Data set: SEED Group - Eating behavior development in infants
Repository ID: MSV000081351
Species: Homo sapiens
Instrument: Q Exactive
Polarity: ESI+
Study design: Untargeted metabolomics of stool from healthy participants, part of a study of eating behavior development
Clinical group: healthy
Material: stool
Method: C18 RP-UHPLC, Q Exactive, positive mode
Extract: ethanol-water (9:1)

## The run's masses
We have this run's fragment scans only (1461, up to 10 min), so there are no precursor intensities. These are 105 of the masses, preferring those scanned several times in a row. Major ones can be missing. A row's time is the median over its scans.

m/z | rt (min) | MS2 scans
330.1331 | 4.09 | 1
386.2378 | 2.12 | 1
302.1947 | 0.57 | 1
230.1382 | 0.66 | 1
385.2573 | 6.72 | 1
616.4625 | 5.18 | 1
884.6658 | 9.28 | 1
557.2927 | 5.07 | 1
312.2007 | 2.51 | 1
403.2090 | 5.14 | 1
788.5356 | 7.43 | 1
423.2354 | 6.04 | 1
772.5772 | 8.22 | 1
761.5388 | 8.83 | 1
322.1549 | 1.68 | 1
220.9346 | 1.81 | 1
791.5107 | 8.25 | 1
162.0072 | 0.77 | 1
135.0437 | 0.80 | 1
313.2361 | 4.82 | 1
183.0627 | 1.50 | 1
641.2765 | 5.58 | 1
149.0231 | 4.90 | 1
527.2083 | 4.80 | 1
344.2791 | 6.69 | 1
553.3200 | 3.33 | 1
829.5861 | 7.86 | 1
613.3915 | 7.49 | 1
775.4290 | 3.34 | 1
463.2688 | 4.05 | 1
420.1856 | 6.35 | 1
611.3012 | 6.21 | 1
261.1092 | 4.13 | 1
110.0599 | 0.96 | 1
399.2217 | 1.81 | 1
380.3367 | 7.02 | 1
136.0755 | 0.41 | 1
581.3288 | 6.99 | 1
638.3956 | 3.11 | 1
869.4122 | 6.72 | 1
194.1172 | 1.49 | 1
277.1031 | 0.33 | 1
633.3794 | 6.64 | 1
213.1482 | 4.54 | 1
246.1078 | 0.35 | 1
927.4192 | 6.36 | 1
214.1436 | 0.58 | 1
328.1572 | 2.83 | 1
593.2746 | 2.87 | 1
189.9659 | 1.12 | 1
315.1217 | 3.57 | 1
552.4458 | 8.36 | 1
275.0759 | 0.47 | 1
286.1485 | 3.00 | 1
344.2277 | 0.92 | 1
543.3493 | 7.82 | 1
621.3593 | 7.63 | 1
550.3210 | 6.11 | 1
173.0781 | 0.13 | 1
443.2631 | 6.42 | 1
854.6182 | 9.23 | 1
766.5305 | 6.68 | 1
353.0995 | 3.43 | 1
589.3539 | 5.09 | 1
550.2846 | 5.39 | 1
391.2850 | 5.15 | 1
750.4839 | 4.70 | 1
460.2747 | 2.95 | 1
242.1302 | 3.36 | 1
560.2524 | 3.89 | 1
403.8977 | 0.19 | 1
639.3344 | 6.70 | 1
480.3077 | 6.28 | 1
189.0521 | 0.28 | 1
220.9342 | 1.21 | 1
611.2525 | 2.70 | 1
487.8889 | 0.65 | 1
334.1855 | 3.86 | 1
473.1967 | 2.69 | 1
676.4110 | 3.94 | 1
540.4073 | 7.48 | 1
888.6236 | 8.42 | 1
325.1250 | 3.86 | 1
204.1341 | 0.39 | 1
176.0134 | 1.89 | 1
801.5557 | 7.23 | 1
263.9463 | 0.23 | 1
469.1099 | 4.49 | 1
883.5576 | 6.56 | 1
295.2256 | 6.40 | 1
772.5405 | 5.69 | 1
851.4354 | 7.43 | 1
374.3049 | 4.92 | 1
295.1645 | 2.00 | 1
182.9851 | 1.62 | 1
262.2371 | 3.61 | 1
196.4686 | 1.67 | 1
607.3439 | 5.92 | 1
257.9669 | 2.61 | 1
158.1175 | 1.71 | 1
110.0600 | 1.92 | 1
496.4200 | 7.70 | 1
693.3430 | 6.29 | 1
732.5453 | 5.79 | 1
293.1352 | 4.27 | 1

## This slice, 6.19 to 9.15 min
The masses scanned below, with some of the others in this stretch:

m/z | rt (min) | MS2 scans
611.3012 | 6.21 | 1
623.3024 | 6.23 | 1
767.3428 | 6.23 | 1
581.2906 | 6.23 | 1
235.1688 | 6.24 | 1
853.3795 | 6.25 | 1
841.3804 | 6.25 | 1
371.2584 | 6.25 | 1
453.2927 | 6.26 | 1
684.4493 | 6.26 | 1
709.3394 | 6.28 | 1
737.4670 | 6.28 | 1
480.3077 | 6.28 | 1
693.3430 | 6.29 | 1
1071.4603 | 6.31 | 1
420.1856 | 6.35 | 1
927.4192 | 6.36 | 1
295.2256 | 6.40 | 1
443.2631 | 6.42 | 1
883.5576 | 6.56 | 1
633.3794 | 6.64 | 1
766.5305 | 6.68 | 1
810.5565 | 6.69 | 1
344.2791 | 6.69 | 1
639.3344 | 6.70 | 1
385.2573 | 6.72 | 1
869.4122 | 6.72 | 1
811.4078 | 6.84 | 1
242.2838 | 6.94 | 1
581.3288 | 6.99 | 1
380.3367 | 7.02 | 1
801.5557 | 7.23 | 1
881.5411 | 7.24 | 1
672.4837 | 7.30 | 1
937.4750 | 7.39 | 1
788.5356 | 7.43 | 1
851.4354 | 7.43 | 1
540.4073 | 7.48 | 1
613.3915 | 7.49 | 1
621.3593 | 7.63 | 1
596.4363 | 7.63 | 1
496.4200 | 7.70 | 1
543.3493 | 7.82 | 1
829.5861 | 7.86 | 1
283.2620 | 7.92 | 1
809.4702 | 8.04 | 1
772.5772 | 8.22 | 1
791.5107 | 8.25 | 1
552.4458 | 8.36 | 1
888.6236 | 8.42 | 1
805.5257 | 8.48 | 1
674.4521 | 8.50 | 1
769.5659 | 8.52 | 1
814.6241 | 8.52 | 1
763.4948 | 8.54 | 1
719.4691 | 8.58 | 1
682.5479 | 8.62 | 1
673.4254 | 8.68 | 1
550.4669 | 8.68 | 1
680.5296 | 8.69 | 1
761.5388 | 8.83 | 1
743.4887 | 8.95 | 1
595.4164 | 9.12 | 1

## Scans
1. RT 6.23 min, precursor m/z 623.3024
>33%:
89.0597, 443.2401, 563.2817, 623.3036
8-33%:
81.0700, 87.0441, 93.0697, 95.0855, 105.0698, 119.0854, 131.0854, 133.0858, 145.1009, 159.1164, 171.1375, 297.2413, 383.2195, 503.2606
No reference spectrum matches. Formula candidates: C30H48NaO12+, score 0.21. Neutral losses: C2H4O2 to 563.2817, C6H12O6 to 443.2401. Small ions: 159.1164 C12H15+, 145.1009 C11H13+, 131.0854 C10H11+, 119.0854 C9H11+, 105.0698 C8H9+, 95.0855 C7H11+, 93.0697 C7H9+, 89.0597 C4H9O2+, 87.0441 C4H7O2+, 81.0700 C6H9+.

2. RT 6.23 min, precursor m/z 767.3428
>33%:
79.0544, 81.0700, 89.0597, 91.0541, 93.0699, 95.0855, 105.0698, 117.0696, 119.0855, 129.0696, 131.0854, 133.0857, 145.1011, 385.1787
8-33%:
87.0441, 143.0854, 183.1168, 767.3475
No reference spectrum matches. No formula scored well. Small ions: 145.1011 C11H13+, 143.0854 C11H11+, 131.0854 C10H11+, 129.0696 C10H9+, 119.0855 C9H11+, 117.0696 C9H9+, 105.0698 C8H9+, 95.0855 C7H11+, 93.0699 C7H9+, 91.0541 C7H7+, 89.0597 C4H9O2+, 87.0441 C4H7O2+, 81.0700 C6H9+, 79.0544 C6H7+.

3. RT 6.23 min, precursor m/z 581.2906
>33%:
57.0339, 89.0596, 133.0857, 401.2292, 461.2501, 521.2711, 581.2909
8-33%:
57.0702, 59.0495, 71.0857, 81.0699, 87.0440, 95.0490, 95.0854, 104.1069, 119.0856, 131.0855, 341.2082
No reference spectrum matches. Formula candidates: C25H45N2O13+, score 0.30. Neutral losses: C2H4O2 to 521.2711, C6H12O6 to 401.2292. Small ions: 131.0855 C10H11+, 119.0856 C9H11+, 104.1069 C5H14NO+, 95.0854 C7H11+, 95.0490 C6H7O+, 89.0596 C4H9O2+, 87.0440 C4H7O2+, 81.0699 C6H9+, 71.0857 C5H11+, 59.0495 C3H7O+, 57.0702 C4H9+, 57.0339 C3H5O+.

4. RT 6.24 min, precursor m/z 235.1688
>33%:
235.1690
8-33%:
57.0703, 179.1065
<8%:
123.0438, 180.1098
[M+H]+ of C15H22O2, probably 3,5-Ditert-butyl-4-hydroxybenzaldehyde, CC(C)(C)c1cc(C=O)cc(C(C)(C)C)c1O.
Peak formulas, by exact mass:
  235.1690 C15H23O2+ (precursor)
  179.1065 C11H15O2+ from *c1cc(C=O)cc(C(C)(C)C)c1O
  123.0438 C7H7O2+
  57.0703 C4H9+ from *C(C)(C)C
Chance of each structure for C15H22O2 [M+H]+:
  3,5-Ditert-butyl-4-hydroxybenzaldehyde, CC(C)(C)c1cc(C=O)cc(C(C)(C)C)c1O, p=88%
  3,5-Di-tert-butylsalicylaldehyde, CC(C)(C)c1cc(C=O)c(O)c(C(C)(C)C)c1, p=6%
  other, p=6%

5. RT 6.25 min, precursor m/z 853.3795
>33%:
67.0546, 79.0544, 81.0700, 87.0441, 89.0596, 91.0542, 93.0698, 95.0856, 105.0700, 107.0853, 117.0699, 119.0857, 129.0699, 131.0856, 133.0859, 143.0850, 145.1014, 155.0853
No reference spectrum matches. No formula scored well. Small ions: 155.0853 C12H11+, 145.1014 C11H13+, 143.0850 C11H11+, 131.0856 C10H11+, 129.0699 C10H9+, 119.0857 C9H11+, 117.0699 C9H9+, 107.0853 C8H11+, 105.0700 C8H9+, 95.0856 C7H11+, 93.0698 C7H9+, 91.0542 C7H7+, 89.0596 C4H9O2+, 87.0441 C4H7O2+, 81.0700 C6H9+, 79.0544 C6H7+, 67.0546 C5H7+.

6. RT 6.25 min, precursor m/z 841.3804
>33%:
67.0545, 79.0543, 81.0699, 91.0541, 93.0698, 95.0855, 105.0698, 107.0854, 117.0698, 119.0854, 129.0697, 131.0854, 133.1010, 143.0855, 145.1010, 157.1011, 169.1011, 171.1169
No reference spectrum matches. No formula scored well. Small ions: 171.1169 C13H15+, 169.1011 C13H13+, 157.1011 C12H13+, 145.1010 C11H13+, 143.0855 C11H11+, 131.0854 C10H11+, 129.0697 C10H9+, 119.0854 C9H11+, 117.0698 C9H9+, 107.0854 C8H11+, 105.0698 C8H9+, 95.0855 C7H11+, 93.0698 C7H9+, 91.0541 C7H7+, 81.0699 C6H9+, 79.0543 C6H7+, 67.0545 C5H7+.

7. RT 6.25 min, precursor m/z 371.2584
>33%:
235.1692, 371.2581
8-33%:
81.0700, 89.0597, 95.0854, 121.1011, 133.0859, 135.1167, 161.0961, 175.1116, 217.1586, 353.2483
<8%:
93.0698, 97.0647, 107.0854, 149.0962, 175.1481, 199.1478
[M+H]+ of C24H34O3, probably 3-oxochola-4,6-dien-24-oate, CC(CCC(=O)O)C1CCC2C3C=CC4=CC(=O)CCC4(C)C3CCC12C.
Peak formulas, by exact mass:
  371.2581 C24H35O3+ (precursor)
  353.2483 C24H33O2+ (loss of H2O)
  235.1692 C15H23O2+
  217.1586 C15H21O+
  199.1478 C15H19+
  175.1481 C13H19+
  175.1116 C12H15O+
  161.0961 C11H13O+
  149.0962 C10H13O+
  135.1167 C10H15+
  121.1011 C9H13+
  107.0854 C8H11+
  97.0647 C6H9O+
  95.0854 C7H11+
  93.0698 C7H9+
  81.0700 C6H9+
Chance of each structure for C24H34O3 [M+H]+:
  3-oxochola-4,6-dien-24-oate, CC(CCC(=O)O)C1CCC2C3C=CC4=CC(=O)CCC4(C)C3CCC12C, p=85%
  C=CCC1CC2=CC(=O)CCC2(C)C2CCC3(C)C(CC(=O)O)CCC3C12, p=3%
  other, p=12%

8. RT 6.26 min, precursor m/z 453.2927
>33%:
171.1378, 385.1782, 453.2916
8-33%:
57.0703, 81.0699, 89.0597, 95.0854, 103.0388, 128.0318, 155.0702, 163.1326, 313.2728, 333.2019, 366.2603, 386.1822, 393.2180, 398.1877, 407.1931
C22H42N2NaO6+; most likely C22H42N2O6 as [M+Na]+. No structure assigned. This scan alone may not settle the call.
Peak formulas, by exact mass:
  453.2916 C22H42N2NaO6+ (precursor)
  366.2603 C19H37NNaO4+ (loss of C3H5NO2)
  313.2728 C19H37O3+
  171.1378 C10H19O2+
  163.1326 C8H19O3+
  155.0702 C8H11O3+
  128.0318 C3H7NNaO3+
  103.0388 C4H7O3+
  95.0854 C7H11+
  81.0699 C6H9+
  57.0703 C4H9+

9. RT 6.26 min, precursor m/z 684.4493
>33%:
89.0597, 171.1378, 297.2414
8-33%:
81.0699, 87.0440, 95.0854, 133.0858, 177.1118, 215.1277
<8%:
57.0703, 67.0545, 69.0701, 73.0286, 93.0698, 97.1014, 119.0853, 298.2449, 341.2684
Best ion formula, uncertain: C31H67NNaO13+. Another ion of the same compound would help confirm this.
Peak formulas, by exact mass:
  341.2684 C20H37O4+
  297.2414 C18H33O3+
  215.1277 C11H19O4+
  177.1118 C8H17O4+
  171.1378 C10H19O2+
  119.0853 C9H11+
  97.1014 C7H13+
  95.0854 C7H11+
  93.0698 C7H9+
  89.0597 C4H9O2+
  87.0440 C4H7O2+
  81.0699 C6H9+
  73.0286 C3H5O2+
  69.0701 C5H9+
  67.0545 C5H7+
  57.0703 C4H9+

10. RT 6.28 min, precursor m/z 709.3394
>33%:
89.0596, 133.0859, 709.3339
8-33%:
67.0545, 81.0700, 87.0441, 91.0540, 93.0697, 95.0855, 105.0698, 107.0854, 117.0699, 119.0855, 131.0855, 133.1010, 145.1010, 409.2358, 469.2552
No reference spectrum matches. Formula candidates: C29H58O17P+, score 0.22; C36H53O14+, score 0.17. Small ions: 145.1010 C11H13+, 131.0855 C10H11+, 119.0855 C9H11+, 117.0699 C9H9+, 107.0854 C8H11+, 105.0698 C8H9+, 95.0855 C7H11+, 93.0697 C7H9+, 91.0540 C7H7+, 89.0596 C4H9O2+, 87.0441 C4H7O2+, 81.0700 C6H9+, 67.0545 C5H7+.

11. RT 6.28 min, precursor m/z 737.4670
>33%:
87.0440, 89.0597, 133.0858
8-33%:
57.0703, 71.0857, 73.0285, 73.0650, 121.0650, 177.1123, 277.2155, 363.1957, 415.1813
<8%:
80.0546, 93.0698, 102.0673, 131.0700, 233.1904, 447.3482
C35H70NaO14+; most likely C35H70O14 as [M+Na]+. No structure assigned. Class: Fatty Acyls. Another ion of the same compound would help confirm this.
Peak formulas, by exact mass:
  415.1813 C16H31O12+
  363.1957 C24H27O3+
  277.2155 C18H29O2+
  233.1904 C16H25O+
  177.1123 C8H17O4+
  131.0700 C6H11O3+
  121.0650 C8H9O+
  93.0698 C7H9+
  89.0597 C4H9O2+
  87.0440 C4H7O2+
  73.0650 C4H9O+
  73.0285 C3H5O2+
  71.0857 C5H11+
  57.0703 C4H9+

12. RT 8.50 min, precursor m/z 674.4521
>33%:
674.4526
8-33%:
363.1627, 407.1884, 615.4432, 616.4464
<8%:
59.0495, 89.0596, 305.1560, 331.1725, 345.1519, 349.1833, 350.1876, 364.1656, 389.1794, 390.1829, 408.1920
C34H66NaO11+; most likely C34H66O11 as [M+Na]+. No structure assigned. What was isolated is the M+1 isotope of that ion.

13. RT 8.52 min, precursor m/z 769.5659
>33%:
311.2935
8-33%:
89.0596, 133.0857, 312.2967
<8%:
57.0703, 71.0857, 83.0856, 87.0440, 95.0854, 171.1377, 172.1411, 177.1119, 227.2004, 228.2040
[M+H]+ of C40H80O13; a weak lead is CCCCCCCCCCCCCCCCCC(=O)OCCOCCOCCOCCOCCOCCOCCOCCOCCOCCOCCO or something close to it.
Peak formulas, by exact mass:
  311.2935 C20H39O2+
  89.0596 C4H9O2+

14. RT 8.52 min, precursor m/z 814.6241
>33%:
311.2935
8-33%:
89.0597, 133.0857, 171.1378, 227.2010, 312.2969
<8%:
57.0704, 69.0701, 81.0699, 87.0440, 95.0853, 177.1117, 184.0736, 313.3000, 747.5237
C42H88NO13+; most likely C42H84O13 as [M+NH4]+. No structure assigned. This scan alone may not settle the call.
Peak formulas, by exact mass:
  311.2935 C20H39O2+
  227.2010 C14H27O2+
  171.1378 C10H19O2+
  89.0597 C4H9O2+
  87.0440 C4H7O2+
Chance of each structure for C42H84O13 [M+NH4]+:
  CCCCCCCCC=CCCCCCCCCOCCOCCOCCOCCOCCOCCOCCOCCOCCOCCOCCOCCO (in silico), p=10%
  other, p=90%

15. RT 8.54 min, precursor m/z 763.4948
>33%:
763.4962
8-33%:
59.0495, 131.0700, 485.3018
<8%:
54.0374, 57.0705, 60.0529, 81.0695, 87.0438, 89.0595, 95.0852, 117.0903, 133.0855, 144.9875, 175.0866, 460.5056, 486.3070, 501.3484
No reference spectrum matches. No formula scored well. Small ions: 131.0700 C6H11O3+, 95.0852 C7H11+, 89.0595 C4H9O2+, 87.0438 C4H7O2+, 81.0695 C6H9+, 59.0495 C3H7O+, 57.0705 C4H9+.

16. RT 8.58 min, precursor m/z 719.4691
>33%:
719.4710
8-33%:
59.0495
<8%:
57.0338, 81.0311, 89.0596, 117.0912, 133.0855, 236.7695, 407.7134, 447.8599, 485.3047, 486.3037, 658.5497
Best ion formula, uncertain: C36H72KO11+. Another ion of the same compound would help confirm this.
Peak formulas, by exact mass:
  719.4710 C36H72KO11+ (precursor)
  117.0912 C6H13O2+
  89.0596 C4H9O2+
  59.0495 C3H7O+
  57.0338 C3H5O+

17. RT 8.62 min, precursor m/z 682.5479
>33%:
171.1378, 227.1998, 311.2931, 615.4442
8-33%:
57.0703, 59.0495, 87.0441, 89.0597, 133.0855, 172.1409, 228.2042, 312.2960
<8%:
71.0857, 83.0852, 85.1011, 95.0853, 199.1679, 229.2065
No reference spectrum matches. No formula scored well. Small ions: 171.1378 C10H19O2+, 89.0597 C4H9O2+, 87.0441 C4H7O2+, 59.0495 C3H7O+, 57.0703 C4H9+.

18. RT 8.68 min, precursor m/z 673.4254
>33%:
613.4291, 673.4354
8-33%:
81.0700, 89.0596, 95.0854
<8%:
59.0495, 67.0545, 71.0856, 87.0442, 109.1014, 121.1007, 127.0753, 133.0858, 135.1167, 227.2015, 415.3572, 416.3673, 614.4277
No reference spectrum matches. Formula candidates: C34H61N2O11+, score 0.17. Small ions: 135.1167 C10H15+, 127.0753 C7H11O2+, 121.1007 C9H13+, 109.1014 C8H13+, 95.0854 C7H11+, 89.0596 C4H9O2+, 87.0442 C4H7O2+, 81.0700 C6H9+, 71.0856 C5H11+, 67.0545 C5H7+, 59.0495 C3H7O+.

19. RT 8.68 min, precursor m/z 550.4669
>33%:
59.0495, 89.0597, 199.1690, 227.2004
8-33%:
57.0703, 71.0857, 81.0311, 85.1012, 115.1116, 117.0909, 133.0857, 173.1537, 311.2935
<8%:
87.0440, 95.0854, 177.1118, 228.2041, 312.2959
[M+NH4]+ of C30H60O7; a weak lead is CCCCCCCCCCCCCCCCCC(=O)OCCOCCOCCOCCOCCOCC or something close to it. This scan alone may not settle the call.
Peak formulas, by exact mass:
  227.2004 C14H27O2+
  199.1690 C12H23O2+
  173.1537 C10H21O2+
  117.0909 C6H13O2+
  115.1116 C7H15O+
  95.0854 C7H11+
  87.0440 C4H7O2+
  85.1012 C6H13+
  71.0857 C5H11+
  59.0495 C3H7O+
  57.0703 C4H9+

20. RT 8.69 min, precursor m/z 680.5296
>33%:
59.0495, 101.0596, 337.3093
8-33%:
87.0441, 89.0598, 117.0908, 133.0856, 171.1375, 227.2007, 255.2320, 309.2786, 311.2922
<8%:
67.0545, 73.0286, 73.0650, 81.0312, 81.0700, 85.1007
C36H74NO10+; most likely C36H70O10 as [M+NH4]+. No structure assigned. This scan alone may not settle the call.
Peak formulas, by exact mass:
  337.3093 C22H41O2+
  309.2786 C20H37O2+
  255.2320 C16H31O2+
  227.2007 C14H27O2+
  171.1375 C10H19O2+
  117.0908 C6H13O2+
  101.0596 C5H9O2+
  87.0441 C4H7O2+
  85.1007 C6H13+
  81.0700 C6H9+
  73.0650 C4H9O+
  73.0286 C3H5O2+
  67.0545 C5H7+
  59.0495 C3H7O+
Chance of each structure for C36H70O10 [M+NH4]+:
  CCCCCCCCC=CCCCCCCCCCC(=O)OCCOCCOCCOCCOCCOCCOCCOCCO (in silico), p=12%
  CC(=CC(=O)OCCOCCOCCOCCOCCOCCOCCOCCO)CCCC(C)CCCC(C)CCCC(C)C (in silico), p=3%
  other, p=85%

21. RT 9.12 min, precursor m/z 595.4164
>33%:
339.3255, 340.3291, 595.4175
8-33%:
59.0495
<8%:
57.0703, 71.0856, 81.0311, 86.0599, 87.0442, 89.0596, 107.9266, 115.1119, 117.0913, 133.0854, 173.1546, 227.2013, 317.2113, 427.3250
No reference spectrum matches. No formula scored well. Small ions: 89.0596 C4H9O2+, 86.0599 C4H8NO+, 59.0495 C3H7O+.

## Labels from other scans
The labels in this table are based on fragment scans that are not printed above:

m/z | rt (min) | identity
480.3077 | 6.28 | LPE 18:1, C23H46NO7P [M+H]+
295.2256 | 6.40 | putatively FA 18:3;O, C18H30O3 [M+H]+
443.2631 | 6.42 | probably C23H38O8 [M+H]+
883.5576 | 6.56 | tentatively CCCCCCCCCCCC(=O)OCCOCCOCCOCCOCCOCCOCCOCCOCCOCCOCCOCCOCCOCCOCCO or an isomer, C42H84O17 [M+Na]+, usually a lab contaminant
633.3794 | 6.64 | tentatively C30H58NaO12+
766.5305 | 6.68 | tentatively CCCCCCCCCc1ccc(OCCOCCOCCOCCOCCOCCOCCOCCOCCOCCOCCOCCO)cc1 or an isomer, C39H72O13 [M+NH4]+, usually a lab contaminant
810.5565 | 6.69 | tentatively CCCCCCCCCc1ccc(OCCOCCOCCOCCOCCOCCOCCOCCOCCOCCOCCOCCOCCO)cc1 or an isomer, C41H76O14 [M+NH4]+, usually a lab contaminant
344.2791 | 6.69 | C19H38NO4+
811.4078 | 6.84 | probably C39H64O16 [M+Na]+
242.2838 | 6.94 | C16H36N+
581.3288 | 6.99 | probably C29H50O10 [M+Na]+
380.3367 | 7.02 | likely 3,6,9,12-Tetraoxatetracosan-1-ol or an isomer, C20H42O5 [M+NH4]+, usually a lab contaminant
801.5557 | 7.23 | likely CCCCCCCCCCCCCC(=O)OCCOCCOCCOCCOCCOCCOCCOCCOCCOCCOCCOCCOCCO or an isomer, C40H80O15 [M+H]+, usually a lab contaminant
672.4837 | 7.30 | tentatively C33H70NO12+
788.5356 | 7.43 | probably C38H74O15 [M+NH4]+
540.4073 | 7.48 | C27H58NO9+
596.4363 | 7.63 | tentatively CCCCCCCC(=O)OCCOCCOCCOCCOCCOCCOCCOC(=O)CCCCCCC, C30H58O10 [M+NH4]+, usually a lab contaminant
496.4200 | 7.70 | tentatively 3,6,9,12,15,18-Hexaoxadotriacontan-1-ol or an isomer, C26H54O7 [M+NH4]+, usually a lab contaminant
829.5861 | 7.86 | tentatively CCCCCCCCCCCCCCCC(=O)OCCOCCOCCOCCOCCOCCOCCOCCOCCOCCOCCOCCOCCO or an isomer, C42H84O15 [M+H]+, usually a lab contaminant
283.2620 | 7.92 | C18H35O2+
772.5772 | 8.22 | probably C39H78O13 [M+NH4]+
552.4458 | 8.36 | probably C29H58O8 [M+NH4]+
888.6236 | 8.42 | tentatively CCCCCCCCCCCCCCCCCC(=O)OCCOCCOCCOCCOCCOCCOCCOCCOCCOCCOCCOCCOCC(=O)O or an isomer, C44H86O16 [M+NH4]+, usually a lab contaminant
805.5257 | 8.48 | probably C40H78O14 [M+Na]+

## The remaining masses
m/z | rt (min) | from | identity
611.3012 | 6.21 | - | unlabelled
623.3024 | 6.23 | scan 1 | unlabelled
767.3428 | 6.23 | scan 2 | unlabelled
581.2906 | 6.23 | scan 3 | unlabelled
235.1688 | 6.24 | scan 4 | likely 3,5-Ditert-butyl-4-hydroxybenzaldehyde, C15H22O2 [M+H]+, usually a lab contaminant
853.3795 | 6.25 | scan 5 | unlabelled
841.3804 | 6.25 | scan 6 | unlabelled
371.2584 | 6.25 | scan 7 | likely 3-oxochola-4,6-dien-24-oate, C24H34O3 [M+H]+
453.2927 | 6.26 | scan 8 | probably C22H42N2O6 [M+Na]+
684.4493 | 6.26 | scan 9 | tentatively C31H67NNaO13+
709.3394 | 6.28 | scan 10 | unlabelled
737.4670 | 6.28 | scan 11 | probably C35H70O14 [M+Na]+
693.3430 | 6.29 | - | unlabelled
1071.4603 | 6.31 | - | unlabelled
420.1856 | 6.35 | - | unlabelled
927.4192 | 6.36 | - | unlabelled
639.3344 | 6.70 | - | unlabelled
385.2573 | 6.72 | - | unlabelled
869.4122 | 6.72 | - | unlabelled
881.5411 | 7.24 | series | likely a PEG-type polymer or detergent, in a series 44.026 Da apart in neutral mass
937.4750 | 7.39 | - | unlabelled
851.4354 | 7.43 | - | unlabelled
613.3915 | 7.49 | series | likely a PEG-type polymer or detergent, in a series 44.026 Da apart in neutral mass
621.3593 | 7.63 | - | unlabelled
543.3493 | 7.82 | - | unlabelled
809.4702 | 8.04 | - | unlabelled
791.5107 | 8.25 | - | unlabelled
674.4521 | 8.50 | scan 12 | perhaps an isotope peak of C34H66NaO11+
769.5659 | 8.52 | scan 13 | tentatively CCCCCCCCCCCCCCCCCC(=O)OCCOCCOCCOCCOCCOCCOCCOCCOCCOCCOCCO or an isomer, C40H80O13 [M+H]+, usually a lab contaminant
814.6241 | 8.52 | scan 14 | probably C42H84O13 [M+NH4]+
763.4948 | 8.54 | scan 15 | unlabelled
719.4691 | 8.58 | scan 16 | tentatively C36H72KO11+
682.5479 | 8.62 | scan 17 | unlabelled
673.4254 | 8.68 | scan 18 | unlabelled
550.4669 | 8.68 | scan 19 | tentatively CCCCCCCCCCCCCCCCCC(=O)OCCOCCOCCOCCOCCOCC or an isomer, C30H60O7 [M+NH4]+, usually a lab contaminant
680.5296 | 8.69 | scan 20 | probably C36H70O10 [M+NH4]+
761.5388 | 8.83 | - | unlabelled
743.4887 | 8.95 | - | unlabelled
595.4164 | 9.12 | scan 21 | unlabelled